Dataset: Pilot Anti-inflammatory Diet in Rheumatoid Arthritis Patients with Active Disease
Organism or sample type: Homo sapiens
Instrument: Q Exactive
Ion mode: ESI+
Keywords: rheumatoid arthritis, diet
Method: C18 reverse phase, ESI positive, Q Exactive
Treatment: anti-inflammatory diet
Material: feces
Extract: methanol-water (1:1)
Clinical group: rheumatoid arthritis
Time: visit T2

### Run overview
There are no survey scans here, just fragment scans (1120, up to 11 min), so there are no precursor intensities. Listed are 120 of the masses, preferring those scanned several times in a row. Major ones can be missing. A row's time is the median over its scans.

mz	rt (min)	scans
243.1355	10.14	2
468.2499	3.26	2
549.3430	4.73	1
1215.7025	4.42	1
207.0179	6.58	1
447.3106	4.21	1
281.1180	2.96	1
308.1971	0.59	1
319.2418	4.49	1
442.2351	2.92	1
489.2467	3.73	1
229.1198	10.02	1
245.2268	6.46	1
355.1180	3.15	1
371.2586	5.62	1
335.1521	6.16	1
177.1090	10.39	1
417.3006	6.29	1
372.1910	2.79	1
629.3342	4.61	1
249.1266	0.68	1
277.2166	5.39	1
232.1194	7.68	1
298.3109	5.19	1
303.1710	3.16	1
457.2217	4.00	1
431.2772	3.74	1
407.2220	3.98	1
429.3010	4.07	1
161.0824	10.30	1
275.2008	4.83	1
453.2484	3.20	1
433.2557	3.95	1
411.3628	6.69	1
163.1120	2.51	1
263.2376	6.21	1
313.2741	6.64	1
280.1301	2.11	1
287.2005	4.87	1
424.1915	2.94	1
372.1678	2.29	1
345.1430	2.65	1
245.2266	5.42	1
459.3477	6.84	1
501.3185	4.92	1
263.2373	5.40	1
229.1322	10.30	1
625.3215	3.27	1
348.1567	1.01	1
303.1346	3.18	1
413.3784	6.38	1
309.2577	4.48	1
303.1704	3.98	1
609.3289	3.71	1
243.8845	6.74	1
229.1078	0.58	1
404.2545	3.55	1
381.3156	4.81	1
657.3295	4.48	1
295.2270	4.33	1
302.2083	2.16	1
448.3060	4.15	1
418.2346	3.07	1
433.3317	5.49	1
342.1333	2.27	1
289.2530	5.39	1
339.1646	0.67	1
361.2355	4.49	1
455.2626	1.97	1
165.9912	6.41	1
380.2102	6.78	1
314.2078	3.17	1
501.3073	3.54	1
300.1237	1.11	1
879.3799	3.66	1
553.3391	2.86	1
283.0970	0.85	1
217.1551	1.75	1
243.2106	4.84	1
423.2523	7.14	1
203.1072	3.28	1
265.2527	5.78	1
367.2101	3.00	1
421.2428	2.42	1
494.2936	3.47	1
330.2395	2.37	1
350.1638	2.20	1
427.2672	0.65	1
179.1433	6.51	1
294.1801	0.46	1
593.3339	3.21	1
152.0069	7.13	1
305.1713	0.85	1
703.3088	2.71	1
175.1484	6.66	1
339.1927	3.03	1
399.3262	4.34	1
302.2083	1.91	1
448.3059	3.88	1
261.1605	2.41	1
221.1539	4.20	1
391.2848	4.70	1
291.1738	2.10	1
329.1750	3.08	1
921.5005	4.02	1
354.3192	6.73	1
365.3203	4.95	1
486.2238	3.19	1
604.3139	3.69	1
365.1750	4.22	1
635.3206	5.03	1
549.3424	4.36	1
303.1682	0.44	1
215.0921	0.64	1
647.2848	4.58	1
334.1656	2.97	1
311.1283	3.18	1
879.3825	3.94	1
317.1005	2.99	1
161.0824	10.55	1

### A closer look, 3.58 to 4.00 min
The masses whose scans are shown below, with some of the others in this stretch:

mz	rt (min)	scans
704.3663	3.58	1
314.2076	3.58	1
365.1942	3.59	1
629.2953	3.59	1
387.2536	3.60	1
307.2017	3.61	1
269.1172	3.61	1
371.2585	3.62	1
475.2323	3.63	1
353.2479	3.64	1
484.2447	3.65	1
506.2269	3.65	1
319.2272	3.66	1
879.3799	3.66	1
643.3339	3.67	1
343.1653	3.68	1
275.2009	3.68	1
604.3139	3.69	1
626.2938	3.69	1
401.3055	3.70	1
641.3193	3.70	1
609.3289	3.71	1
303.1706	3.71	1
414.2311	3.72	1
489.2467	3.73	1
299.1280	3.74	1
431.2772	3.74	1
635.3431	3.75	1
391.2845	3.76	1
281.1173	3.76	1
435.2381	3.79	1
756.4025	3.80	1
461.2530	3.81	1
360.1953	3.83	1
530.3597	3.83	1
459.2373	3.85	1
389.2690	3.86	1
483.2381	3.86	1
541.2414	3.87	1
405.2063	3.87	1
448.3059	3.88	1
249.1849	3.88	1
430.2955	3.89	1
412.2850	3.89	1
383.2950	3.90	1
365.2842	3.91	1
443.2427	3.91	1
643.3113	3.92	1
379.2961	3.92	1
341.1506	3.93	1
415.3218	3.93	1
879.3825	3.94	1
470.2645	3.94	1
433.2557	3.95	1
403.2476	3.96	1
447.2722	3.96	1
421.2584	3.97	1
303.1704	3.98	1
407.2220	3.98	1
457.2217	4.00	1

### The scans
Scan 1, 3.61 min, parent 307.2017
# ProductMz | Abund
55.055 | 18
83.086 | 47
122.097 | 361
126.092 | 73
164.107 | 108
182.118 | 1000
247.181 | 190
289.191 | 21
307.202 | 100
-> Best ion formula, uncertain: C17H27N2O3+.
Assigned peaks:
- 83.086: C6H11+
- 122.097: C8H12N+
- 126.092: C7H12NO+
- 164.107: C10H14NO+
- 182.118: C10H16NO2+
- 247.181: C15H23N2O+ (loss of C2H4O2)
- 307.202: C17H27N2O3+ precursor

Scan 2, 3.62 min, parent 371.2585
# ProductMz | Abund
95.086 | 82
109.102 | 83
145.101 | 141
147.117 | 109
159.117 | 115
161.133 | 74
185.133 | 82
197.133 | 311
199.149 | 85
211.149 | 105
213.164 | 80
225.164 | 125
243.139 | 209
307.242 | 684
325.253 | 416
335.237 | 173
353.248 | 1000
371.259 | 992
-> Ion formula C24H35O3+; adduct and structure open. Likely class: Steroids and steroid derivatives.
Assigned peaks:
- 95.086: C7H11+
- 109.102: C8H13+
- 145.101: C11H13+
- 147.117: C11H15+
- 159.117: C12H15+
- 161.133: C12H17+
- 185.133: C14H17+
- 197.133: C15H17+
- 199.149: C15H19+
- 211.149: C16H19+
- 213.164: C16H21+
- 225.164: C17H21+
- 243.139: C16H19O2+
- 307.242: C23H31+ (loss of CH2O2 + H2O)
- 325.253: C23H33O+ (loss of CH2O2)
- 335.237: C24H31O+ (loss of 2 H2O)
- 353.248: C24H33O2+ (loss of H2O)
- 371.259: C24H35O3+ precursor

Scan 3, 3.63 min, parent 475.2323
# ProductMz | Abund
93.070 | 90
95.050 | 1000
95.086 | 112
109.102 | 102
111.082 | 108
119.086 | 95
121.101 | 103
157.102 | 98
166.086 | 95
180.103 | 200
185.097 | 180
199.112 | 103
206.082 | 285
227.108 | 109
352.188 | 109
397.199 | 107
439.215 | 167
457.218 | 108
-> Small ions: 157.102 C12H13+, 121.101 C9H13+, 119.086 C9H11+, 109.102 C8H13+, 95.086 C7H11+, 95.050 C6H7O+, 93.070 C7H9+.

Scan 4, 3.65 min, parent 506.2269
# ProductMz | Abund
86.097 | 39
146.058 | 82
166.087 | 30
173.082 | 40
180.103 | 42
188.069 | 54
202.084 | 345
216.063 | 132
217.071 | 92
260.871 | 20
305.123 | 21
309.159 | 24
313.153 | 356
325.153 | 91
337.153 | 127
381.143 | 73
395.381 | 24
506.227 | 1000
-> Ion C26H33N3NaO6+, likely [M+Na]+ of C26H33N3O6; structure open.
Assigned peaks:
- 86.097: C5H12N+
- 146.058: C7H9NNaO+
- 166.087: C9H12NO2+
- 173.082: C8H13O4+
- 180.103: C10H14NO2+
- 188.069: C9H11NNaO2+
- 202.084: C10H13NNaO2+
- 216.063: C10H11NNaO3+
- 217.071: C9H13O6+
- 309.159: C17H22N2NaO2+
- 313.153: C16H22N2NaO3+
- 325.153: C17H22N2NaO3+
- 337.153: C18H22N2NaO3+
- 381.143: C19H22N2NaO5+
- 506.227: C26H33N3NaO6+ precursor

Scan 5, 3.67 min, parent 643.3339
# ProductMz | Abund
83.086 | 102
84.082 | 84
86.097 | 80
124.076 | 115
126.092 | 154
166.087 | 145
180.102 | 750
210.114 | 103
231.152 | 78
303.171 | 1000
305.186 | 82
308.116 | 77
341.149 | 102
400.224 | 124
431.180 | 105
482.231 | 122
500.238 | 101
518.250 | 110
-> Ion C33H47N4O9+, likely [M+H]+ of C33H46N4O9; structure open.
Assigned peaks:
- 83.086: C6H11+
- 84.082: C5H10N+
- 86.097: C5H12N+
- 124.076: C7H10NO+
- 126.092: C7H12NO+
- 166.087: C9H12NO2+
- 180.102: C10H14NO2+
- 210.114: C11H16NO3+
- 303.171: C17H23N2O3+
- 305.186: C17H25N2O3+
- 341.149: C16H23NO7+•
- 400.224: C22H30N3O4+
- 431.180: C17H27N4O9+
- 518.250: C26H36N3O8+

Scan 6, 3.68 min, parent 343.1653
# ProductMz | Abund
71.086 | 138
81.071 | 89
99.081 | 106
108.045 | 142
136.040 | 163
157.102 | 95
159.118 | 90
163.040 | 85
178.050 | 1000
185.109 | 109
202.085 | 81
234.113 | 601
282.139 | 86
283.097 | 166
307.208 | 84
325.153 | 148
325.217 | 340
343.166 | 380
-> Best ion formula, uncertain: C19H23N2O4+.
Assigned peaks:
- 71.086: C5H11+
- 81.071: C6H9+
- 99.081: C6H11O+
- 108.045: C6H6NO+
- 136.040: C7H6NO2+
- 157.102: C12H13+
- 159.118: C12H15+
- 163.040: C9H7O3+
- 178.050: C9H8NO3+
- 185.109: C12H13N2+
- 234.113: C13H16NO3+
- 283.097: C17H15O4+ (loss of C2H8N2)
- 343.166: C19H23N2O4+ precursor
Possible structures for C19H22N2O4 [M+H]+ (probability):
- 0.25 2-butyl-N,N'-bis(4-hydroxyphenyl)propanediamide, CCCCC(C(=O)Nc1ccc(O)cc1)C(=O)Nc1ccc(O)cc1
- 0.13 N,N'-bis(4-hydroxyphenyl)heptanediamide, O=C(CCCCCC(=O)Nc1ccc(O)cc1)Nc1ccc(O)cc1
- 0.62 other

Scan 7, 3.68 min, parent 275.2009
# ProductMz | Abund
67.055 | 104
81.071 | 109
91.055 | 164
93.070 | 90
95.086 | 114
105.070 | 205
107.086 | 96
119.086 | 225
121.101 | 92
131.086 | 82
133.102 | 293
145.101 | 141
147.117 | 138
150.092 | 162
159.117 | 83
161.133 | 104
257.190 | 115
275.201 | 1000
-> Ion formula C18H27O2+; adduct and structure open. Likely class: Fatty Acyls. Possibly formed in the source.
Assigned peaks:
- 67.055: C5H7+
- 81.071: C6H9+
- 91.055: C7H7+
- 93.070: C7H9+
- 95.086: C7H11+
- 105.070: C8H9+
- 107.086: C8H11+
- 119.086: C9H11+
- 121.101: C9H13+
- 131.086: C10H11+
- 133.102: C10H13+
- 145.101: C11H13+
- 147.117: C11H15+
- 159.117: C12H15+
- 161.133: C12H17+
- 257.190: C18H25O+ (loss of H2O)
- 275.201: C18H27O2+ precursor

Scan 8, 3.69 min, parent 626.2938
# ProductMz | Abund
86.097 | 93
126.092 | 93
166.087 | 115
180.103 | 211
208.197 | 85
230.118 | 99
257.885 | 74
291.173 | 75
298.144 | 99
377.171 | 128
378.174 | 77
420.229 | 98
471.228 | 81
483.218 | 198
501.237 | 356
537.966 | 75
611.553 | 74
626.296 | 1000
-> Ion C33H41N5NaO6+, likely [M+Na]+ of C33H41N5O6; structure open. This ion alone may not settle the call.
Assigned peaks:
- 86.097: C5H12N+
- 126.092: C7H12NO+
- 166.087: C9H12NO2+
- 180.103: C10H14NO2+
- 230.118: C14H16NO2+
- 291.173: C19H24NaO+
- 298.144: C18H20NO3+
- 377.171: C19H25N2O6+
- 420.229: C25H30N3O3+
- 501.237: C28H34N2NaO5+
- 626.296: C33H41N5NaO6+ precursor

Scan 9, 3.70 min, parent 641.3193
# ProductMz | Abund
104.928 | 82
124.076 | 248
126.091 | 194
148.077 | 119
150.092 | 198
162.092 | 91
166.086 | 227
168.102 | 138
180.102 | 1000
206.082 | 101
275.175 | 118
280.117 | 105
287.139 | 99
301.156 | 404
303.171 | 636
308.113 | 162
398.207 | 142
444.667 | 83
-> Small ions: 150.092 C9H12NO+, 126.091 C7H12NO+, 124.076 C7H10NO+.

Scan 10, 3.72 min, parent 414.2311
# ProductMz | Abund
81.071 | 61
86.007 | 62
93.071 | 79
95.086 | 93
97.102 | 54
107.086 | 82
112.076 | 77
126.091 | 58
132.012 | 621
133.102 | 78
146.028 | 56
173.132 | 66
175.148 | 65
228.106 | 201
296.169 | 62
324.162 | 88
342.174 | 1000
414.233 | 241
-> Ion C21H36NO5S+, likely [M+H]+ of C21H35NO5S; structure open.
Assigned peaks:
- 81.071: C6H9+
- 86.007: C3H4NS+
- 93.071: C7H9+
- 95.086: C7H11+
- 97.102: C7H13+
- 107.086: C8H11+
- 112.076: C6H10NO+
- 126.091: C7H12NO+
- 132.012: C4H6NO2S+
- 133.102: C10H13+
- 146.028: C5H8NO2S+
- 173.132: C13H17+
- 175.148: C13H19+
- 228.106: C11H18NO2S+
- 296.169: C16H26NO2S+
- 342.174: C17H28NO4S+ (loss of C4H8O)
- 414.233: C21H36NO5S+ precursor

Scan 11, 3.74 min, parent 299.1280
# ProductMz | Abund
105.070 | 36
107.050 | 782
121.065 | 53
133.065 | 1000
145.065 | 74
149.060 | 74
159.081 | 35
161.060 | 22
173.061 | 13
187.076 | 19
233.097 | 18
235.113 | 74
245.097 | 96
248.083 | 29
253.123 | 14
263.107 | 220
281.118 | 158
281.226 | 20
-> Neutral formula C18H18O4 ([M+H]+); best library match Enterolactone, SMILES O=C1OCC(Cc2cccc(O)c2)C1Cc1cccc(O)c1. (Furanoid lignans).
Assigned peaks:
- 105.070: C8H9+
- 107.050: C7H7O+ from *Cc1cccc(O)c1
- 121.065: C8H9O+
- 133.065: C9H9O+
- 145.065: C10H9O+
- 149.060: C9H9O2+
- 159.081: C11H11O+
- 161.060: C10H9O2+
- 173.061: C11H9O2+
- 187.076: C12H11O2+
- 233.097: C17H13O+
- 235.113: C17H15O+ (loss of CH2O2 + H2O)
- 245.097: C18H13O+ (loss of 3 H2O)
- 253.123: C17H17O2+ (loss of CH2O2)
- 263.107: C18H15O2+ (loss of 2 H2O)
- 281.118: C18H17O3+ (loss of H2O)

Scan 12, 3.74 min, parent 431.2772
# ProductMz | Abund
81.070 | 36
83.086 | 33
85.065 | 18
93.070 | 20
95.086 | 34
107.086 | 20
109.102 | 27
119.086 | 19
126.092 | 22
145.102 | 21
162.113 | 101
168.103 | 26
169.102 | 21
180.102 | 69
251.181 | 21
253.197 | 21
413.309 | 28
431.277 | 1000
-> Small ions: 169.102 C13H13+, 145.102 C11H13+, 126.092 C7H12NO+, 119.086 C9H11+, 109.102 C8H13+, 107.086 C8H11+, 95.086 C7H11+, 93.070 C7H9+, 85.065 C5H9O+, 83.086 C6H11+, 81.070 C6H9+.

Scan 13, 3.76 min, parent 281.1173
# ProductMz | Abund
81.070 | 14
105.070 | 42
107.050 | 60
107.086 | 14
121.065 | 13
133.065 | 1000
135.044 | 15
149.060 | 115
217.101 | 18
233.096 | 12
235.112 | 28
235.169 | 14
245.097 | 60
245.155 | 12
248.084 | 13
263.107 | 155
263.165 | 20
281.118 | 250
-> Comes out with scan 11, and together they fit one molecule, C18H18O4, as [M+H]+ there and [M+H-H2O]+ here. That would make the ion C18H17O3+.
Assigned peaks:
- 105.070: C8H9+
- 107.050: C7H7O+
- 133.065: C9H9O+
- 149.060: C9H9O2+
- 245.097: C18H13O+ (loss of 2 H2O)
- 263.107: C18H15O2+ (loss of H2O)
- 281.118: C18H17O3+ precursor

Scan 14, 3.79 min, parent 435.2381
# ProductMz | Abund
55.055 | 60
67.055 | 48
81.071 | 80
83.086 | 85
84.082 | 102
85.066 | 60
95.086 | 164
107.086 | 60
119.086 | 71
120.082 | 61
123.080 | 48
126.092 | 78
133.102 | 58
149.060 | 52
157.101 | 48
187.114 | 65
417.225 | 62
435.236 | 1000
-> Small ions: 157.101 C12H13+, 133.102 C10H13+, 126.092 C7H12NO+, 120.082 C8H10N+, 119.086 C9H11+, 107.086 C8H11+, 95.086 C7H11+, 85.066 C5H9O+, 84.082 C5H10N+, 83.086 C6H11+, 81.071 C6H9+.

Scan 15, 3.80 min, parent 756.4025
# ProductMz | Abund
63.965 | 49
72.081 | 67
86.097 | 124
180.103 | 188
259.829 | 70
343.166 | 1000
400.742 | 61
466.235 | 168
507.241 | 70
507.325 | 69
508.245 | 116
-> Small ions: 86.097 C5H12N+, 72.081 C4H10N+.

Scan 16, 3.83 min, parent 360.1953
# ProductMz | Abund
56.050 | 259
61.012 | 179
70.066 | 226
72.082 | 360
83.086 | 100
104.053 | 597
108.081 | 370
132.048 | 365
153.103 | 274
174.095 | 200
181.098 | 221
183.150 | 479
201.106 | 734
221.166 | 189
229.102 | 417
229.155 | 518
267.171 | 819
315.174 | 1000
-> Ion C16H30N3O4S+, likely [M+H]+ of C16H29N3O4S; structure open. Likely class: Carboxylic acids and derivatives.
Assigned peaks:
- 56.050: C3H6N+
- 61.012: C2H5S+
- 70.066: C4H8N+
- 72.082: C4H10N+
- 83.086: C6H11+
- 104.053: C4H10NS+
- 108.081: C7H10N+
- 132.048: C5H10NOS+
- 153.103: C8H13N2O+
- 174.095: C8H16NOS+
- 181.098: C9H13N2O2+
- 183.150: C10H19N2O+
- 201.106: C9H17N2OS+
- 221.166: C13H21N2O+
- 229.102: C10H17N2O2S+
- 229.155: C11H21N2O3+
- 267.171: C14H23N2O3+ (loss of C2H7NOS)
- 315.174: C15H27N2O3S+ (loss of CH3NO)
Possible structures for C16H29N3O4S [M+H]+ (probability):
- 0.20 Met-Pro-Leu, CSCCC(N)C(=O)N1CCCC1C(=O)NC(CC(C)C)C(=O)O
- 0.17 Met-Pro-Ile, CCC(C)C(NC(=O)C1CCCN1C(=O)C(N)CCSC)C(=O)O
- 0.05 CSCCC(N)C(=O)N1CCC(C(=O)NC(C(=O)O)C(C)C)CC1
- 0.58 other

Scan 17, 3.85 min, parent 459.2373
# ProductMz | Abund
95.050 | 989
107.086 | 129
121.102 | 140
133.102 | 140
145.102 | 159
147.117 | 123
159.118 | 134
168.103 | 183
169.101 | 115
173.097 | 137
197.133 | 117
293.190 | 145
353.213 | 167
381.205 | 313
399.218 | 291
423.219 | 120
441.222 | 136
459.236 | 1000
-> Mass differences fit C2H4O2 to 399.218. Small ions: 169.101 C13H13+, 168.103 C9H14NO2+, 159.118 C12H15+, 147.117 C11H15+, 145.102 C11H13+, 133.102 C10H13+, 121.102 C9H13+, 107.086 C8H11+, 95.050 C6H7O+.

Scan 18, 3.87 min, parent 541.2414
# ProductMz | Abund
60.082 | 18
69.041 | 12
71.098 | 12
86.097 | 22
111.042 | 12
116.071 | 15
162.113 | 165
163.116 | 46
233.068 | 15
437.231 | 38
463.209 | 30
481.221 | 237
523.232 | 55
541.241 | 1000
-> Best ion formula, uncertain: C28H38NaO9+.
Assigned peaks:
- 111.042: C4H8NaO2+
- 437.231: C25H34NaO5+
- 481.221: C26H34NaO7+ (loss of C2H4O2)
- 523.232: C28H36NaO8+ (loss of H2O)
- 541.241: C28H38NaO9+ precursor

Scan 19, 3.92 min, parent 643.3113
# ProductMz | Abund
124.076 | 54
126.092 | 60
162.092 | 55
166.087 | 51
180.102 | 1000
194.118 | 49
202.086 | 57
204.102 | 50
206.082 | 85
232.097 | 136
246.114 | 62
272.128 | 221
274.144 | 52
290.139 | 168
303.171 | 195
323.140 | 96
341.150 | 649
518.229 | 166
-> Best ion formula, uncertain: C34H44N4NaO7+. This ion alone may not settle the call.
Assigned peaks:
- 124.076: C7H10NO+
- 126.092: C7H12NO+
- 162.092: C10H12NO+
- 166.087: C9H12NO2+
- 180.102: C10H14NO2+
- 194.118: C11H16NO2+
- 204.102: C12H14NO2+
- 206.082: C11H12NO3+
- 232.097: C13H14NO3+
- 246.114: C14H16NO3+
- 272.128: C16H18NO3+
- 290.139: C16H20NO4+
- 303.171: C17H23N2O3+
- 323.140: C19H19N2O3+
- 341.150: C19H21N2O4+

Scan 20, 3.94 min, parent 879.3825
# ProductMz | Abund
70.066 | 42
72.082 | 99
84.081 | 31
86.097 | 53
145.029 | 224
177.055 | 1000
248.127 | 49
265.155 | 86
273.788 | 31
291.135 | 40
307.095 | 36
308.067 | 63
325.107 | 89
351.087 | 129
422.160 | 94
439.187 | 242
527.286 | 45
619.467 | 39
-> Ion C48H55N4O12+, likely [M+H]+ of C48H54N4O12; structure open.
Assigned peaks:
- 70.066: C4H8N+
- 72.082: C4H10N+
- 86.097: C5H12N+
- 145.029: C9H5O2+
- 177.055: C10H9O3+
- 265.155: C14H21N2O3+
- 291.135: C15H19N2O4+
- 308.067: C16H10N3O4+
- 351.087: C20H15O6+
- 439.187: C24H27N2O6+
Possible structures for C48H54N4O12 [M+H]+ (probability):
- 0.11 COc1cc(C=CC(=O)NCCCCN(C(=O)C=Cc2ccc(O)c(OC)c2)N(CCCCNC(=O)C=Cc2ccc(O)c(OC)c2)C(=O)C=Cc2ccc(O)c(OC)c2)ccc1O (in silico)
- 0.89 other

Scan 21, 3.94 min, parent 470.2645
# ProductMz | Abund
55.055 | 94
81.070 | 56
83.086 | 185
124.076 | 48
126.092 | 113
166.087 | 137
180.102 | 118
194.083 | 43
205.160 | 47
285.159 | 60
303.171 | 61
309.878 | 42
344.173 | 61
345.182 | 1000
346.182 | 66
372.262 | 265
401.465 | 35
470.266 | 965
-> Best ion formula, uncertain: C26H36N3O5+. A better scan would help confirm this.
Assigned peaks:
- 55.055: C4H7+
- 81.070: C6H9+
- 83.086: C6H11+
- 124.076: C7H10NO+
- 126.092: C7H12NO+
- 166.087: C9H12NO2+
- 180.102: C10H14NO2+
- 194.083: C10H12NO3+
- 205.160: C14H21O+
- 303.171: C17H23N2O3+
- 345.182: C19H25N2O4+
- 346.182: C23H24NO2+
- 470.266: C26H36N3O5+ precursor

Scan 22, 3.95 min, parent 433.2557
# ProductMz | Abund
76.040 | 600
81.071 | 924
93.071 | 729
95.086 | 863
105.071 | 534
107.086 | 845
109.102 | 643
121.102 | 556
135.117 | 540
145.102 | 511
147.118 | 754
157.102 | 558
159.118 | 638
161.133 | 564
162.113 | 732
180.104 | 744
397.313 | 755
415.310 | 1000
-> Best ion formula, uncertain: C23H38NaO6+. This ion alone may not settle the call.
Assigned peaks:
- 81.071: C6H9+
- 93.071: C7H9+
- 95.086: C7H11+
- 105.071: C8H9+
- 107.086: C8H11+
- 109.102: C8H13+
- 121.102: C9H13+
- 135.117: C10H15+
- 145.102: C11H13+
- 147.118: C11H15+
- 157.102: C12H13+
- 159.118: C12H15+
- 161.133: C12H17+

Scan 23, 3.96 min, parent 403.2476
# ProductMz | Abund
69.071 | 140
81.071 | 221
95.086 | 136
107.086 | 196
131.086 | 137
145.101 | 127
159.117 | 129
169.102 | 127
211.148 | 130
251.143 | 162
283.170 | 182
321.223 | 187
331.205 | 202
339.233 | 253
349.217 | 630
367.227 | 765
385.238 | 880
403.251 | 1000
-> Ion formula C24H35O5+; adduct and structure open. Likely class: Steroids and steroid derivatives.
Assigned peaks:
- 69.071: C5H9+
- 81.071: C6H9+
- 95.086: C7H11+
- 107.086: C8H11+
- 131.086: C10H11+
- 145.101: C11H13+
- 159.117: C12H15+
- 169.102: C13H13+
- 211.148: C16H19+
- 283.170: C19H23O2+
- 321.223: C23H29O+
- 339.233: C23H31O2+ (loss of CH2O2 + H2O)
- 349.217: C24H29O2+ (loss of 3 H2O)
- 367.227: C24H31O3+ (loss of 2 H2O)
- 385.238: C24H33O4+ (loss of H2O)
- 403.251: C24H35O5+ precursor

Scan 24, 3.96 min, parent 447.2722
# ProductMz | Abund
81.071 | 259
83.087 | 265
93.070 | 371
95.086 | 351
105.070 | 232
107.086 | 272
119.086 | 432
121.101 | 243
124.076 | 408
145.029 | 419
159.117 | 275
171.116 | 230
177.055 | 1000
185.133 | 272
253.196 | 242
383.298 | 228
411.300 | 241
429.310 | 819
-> Small ions: 159.117 C12H15+, 124.076 C7H10NO+, 121.101 C9H13+, 119.086 C9H11+, 107.086 C8H11+, 105.070 C8H9+, 95.086 C7H11+, 93.070 C7H9+, 81.071 C6H9+.

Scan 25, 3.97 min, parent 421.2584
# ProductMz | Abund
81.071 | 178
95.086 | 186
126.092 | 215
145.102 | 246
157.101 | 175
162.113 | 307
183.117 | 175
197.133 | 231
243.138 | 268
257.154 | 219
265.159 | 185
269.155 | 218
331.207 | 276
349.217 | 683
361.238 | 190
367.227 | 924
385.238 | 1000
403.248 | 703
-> Mass differences fit H2O to 403.248, 2 H2O to 385.238, 3 H2O to 367.227, C2H4O2 to 361.238. Small ions: 162.113 C7H16NO3+, 157.101 C12H13+, 145.102 C11H13+, 126.092 C7H12NO+, 95.086 C7H11+, 81.071 C6H9+.

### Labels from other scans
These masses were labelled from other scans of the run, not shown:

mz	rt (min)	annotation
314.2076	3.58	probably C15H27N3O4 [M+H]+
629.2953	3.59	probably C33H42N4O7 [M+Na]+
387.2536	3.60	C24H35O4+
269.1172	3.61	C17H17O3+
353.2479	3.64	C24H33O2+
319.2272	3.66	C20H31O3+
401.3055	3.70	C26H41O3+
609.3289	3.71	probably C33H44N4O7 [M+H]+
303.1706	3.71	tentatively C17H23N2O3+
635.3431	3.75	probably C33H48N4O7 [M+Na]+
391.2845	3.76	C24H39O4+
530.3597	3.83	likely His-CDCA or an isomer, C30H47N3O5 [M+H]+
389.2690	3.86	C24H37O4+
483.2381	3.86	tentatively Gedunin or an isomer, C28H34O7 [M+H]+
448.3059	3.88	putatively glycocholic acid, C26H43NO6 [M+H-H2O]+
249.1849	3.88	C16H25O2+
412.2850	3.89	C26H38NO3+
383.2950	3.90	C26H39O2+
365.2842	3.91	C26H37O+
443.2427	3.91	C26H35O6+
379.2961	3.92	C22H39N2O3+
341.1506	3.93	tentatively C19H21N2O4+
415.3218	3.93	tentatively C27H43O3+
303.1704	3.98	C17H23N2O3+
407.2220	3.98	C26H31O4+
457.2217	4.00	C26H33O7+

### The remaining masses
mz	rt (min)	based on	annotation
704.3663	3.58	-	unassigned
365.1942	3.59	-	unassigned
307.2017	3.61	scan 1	tentatively C17H27N2O3+
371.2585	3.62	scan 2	C24H35O3+
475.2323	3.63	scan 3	unassigned
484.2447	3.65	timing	probably [M+H]+ of the molecule that gives 506.2269 (C26H33N3O6)
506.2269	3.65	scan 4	probably C26H33N3O6 [M+Na]+
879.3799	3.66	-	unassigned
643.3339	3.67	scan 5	probably C33H46N4O9 [M+H]+
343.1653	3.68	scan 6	tentatively C19H23N2O4+
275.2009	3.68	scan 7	C18H27O2+
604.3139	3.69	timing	probably [M+H]+ of the molecule that gives 626.2938 (C33H41N5O6)
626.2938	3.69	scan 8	probably C33H41N5O6 [M+Na]+
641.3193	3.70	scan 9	unassigned
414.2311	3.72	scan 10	probably C21H35NO5S [M+H]+
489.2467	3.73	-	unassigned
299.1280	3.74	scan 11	putatively Enterolactone, C18H18O4 [M+H]+
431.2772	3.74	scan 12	unassigned
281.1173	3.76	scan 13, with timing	probably [M+H-H2O]+ of the molecule that gives 299.1280 (putatively Enterolactone)
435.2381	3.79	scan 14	unassigned
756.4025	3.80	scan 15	unassigned
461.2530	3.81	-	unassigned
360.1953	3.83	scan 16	probably C16H29N3O4S [M+H]+
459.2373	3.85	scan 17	unassigned
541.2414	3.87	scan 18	tentatively C28H38NaO9+
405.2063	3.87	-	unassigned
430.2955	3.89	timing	probably [M+H-2H2O]+ of the molecule that gives 448.3059 (putatively glycocholic acid)
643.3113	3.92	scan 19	tentatively C34H44N4NaO7+
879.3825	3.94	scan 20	probably C48H54N4O12 [M+H]+
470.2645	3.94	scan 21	tentatively C26H36N3O5+
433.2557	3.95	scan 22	tentatively C23H38NaO6+
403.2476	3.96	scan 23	C24H35O5+
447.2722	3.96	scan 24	unassigned
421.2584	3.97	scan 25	unassigned

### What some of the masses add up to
- At 3.65 min, 2 masses probably come from one molecule, C26H33N3O6: 506.2269 [M+Na]+ and 484.2447 [M+H]+.
- At 3.69 min, 2 masses probably come from one molecule, C33H41N5O6: 626.2938 [M+Na]+ and 604.3139 [M+H]+.
- At 3.74 min, 2 masses probably come from one molecule, putatively Enterolactone (C18H18O4): 299.1280 [M+H]+ and 281.1173 [M+H-H2O]+.
- At 3.88 min, 2 masses probably come from one molecule, putatively glycocholic acid (C26H43NO6): 448.3059 [M+H-H2O]+ and 430.2955 [M+H-2H2O]+.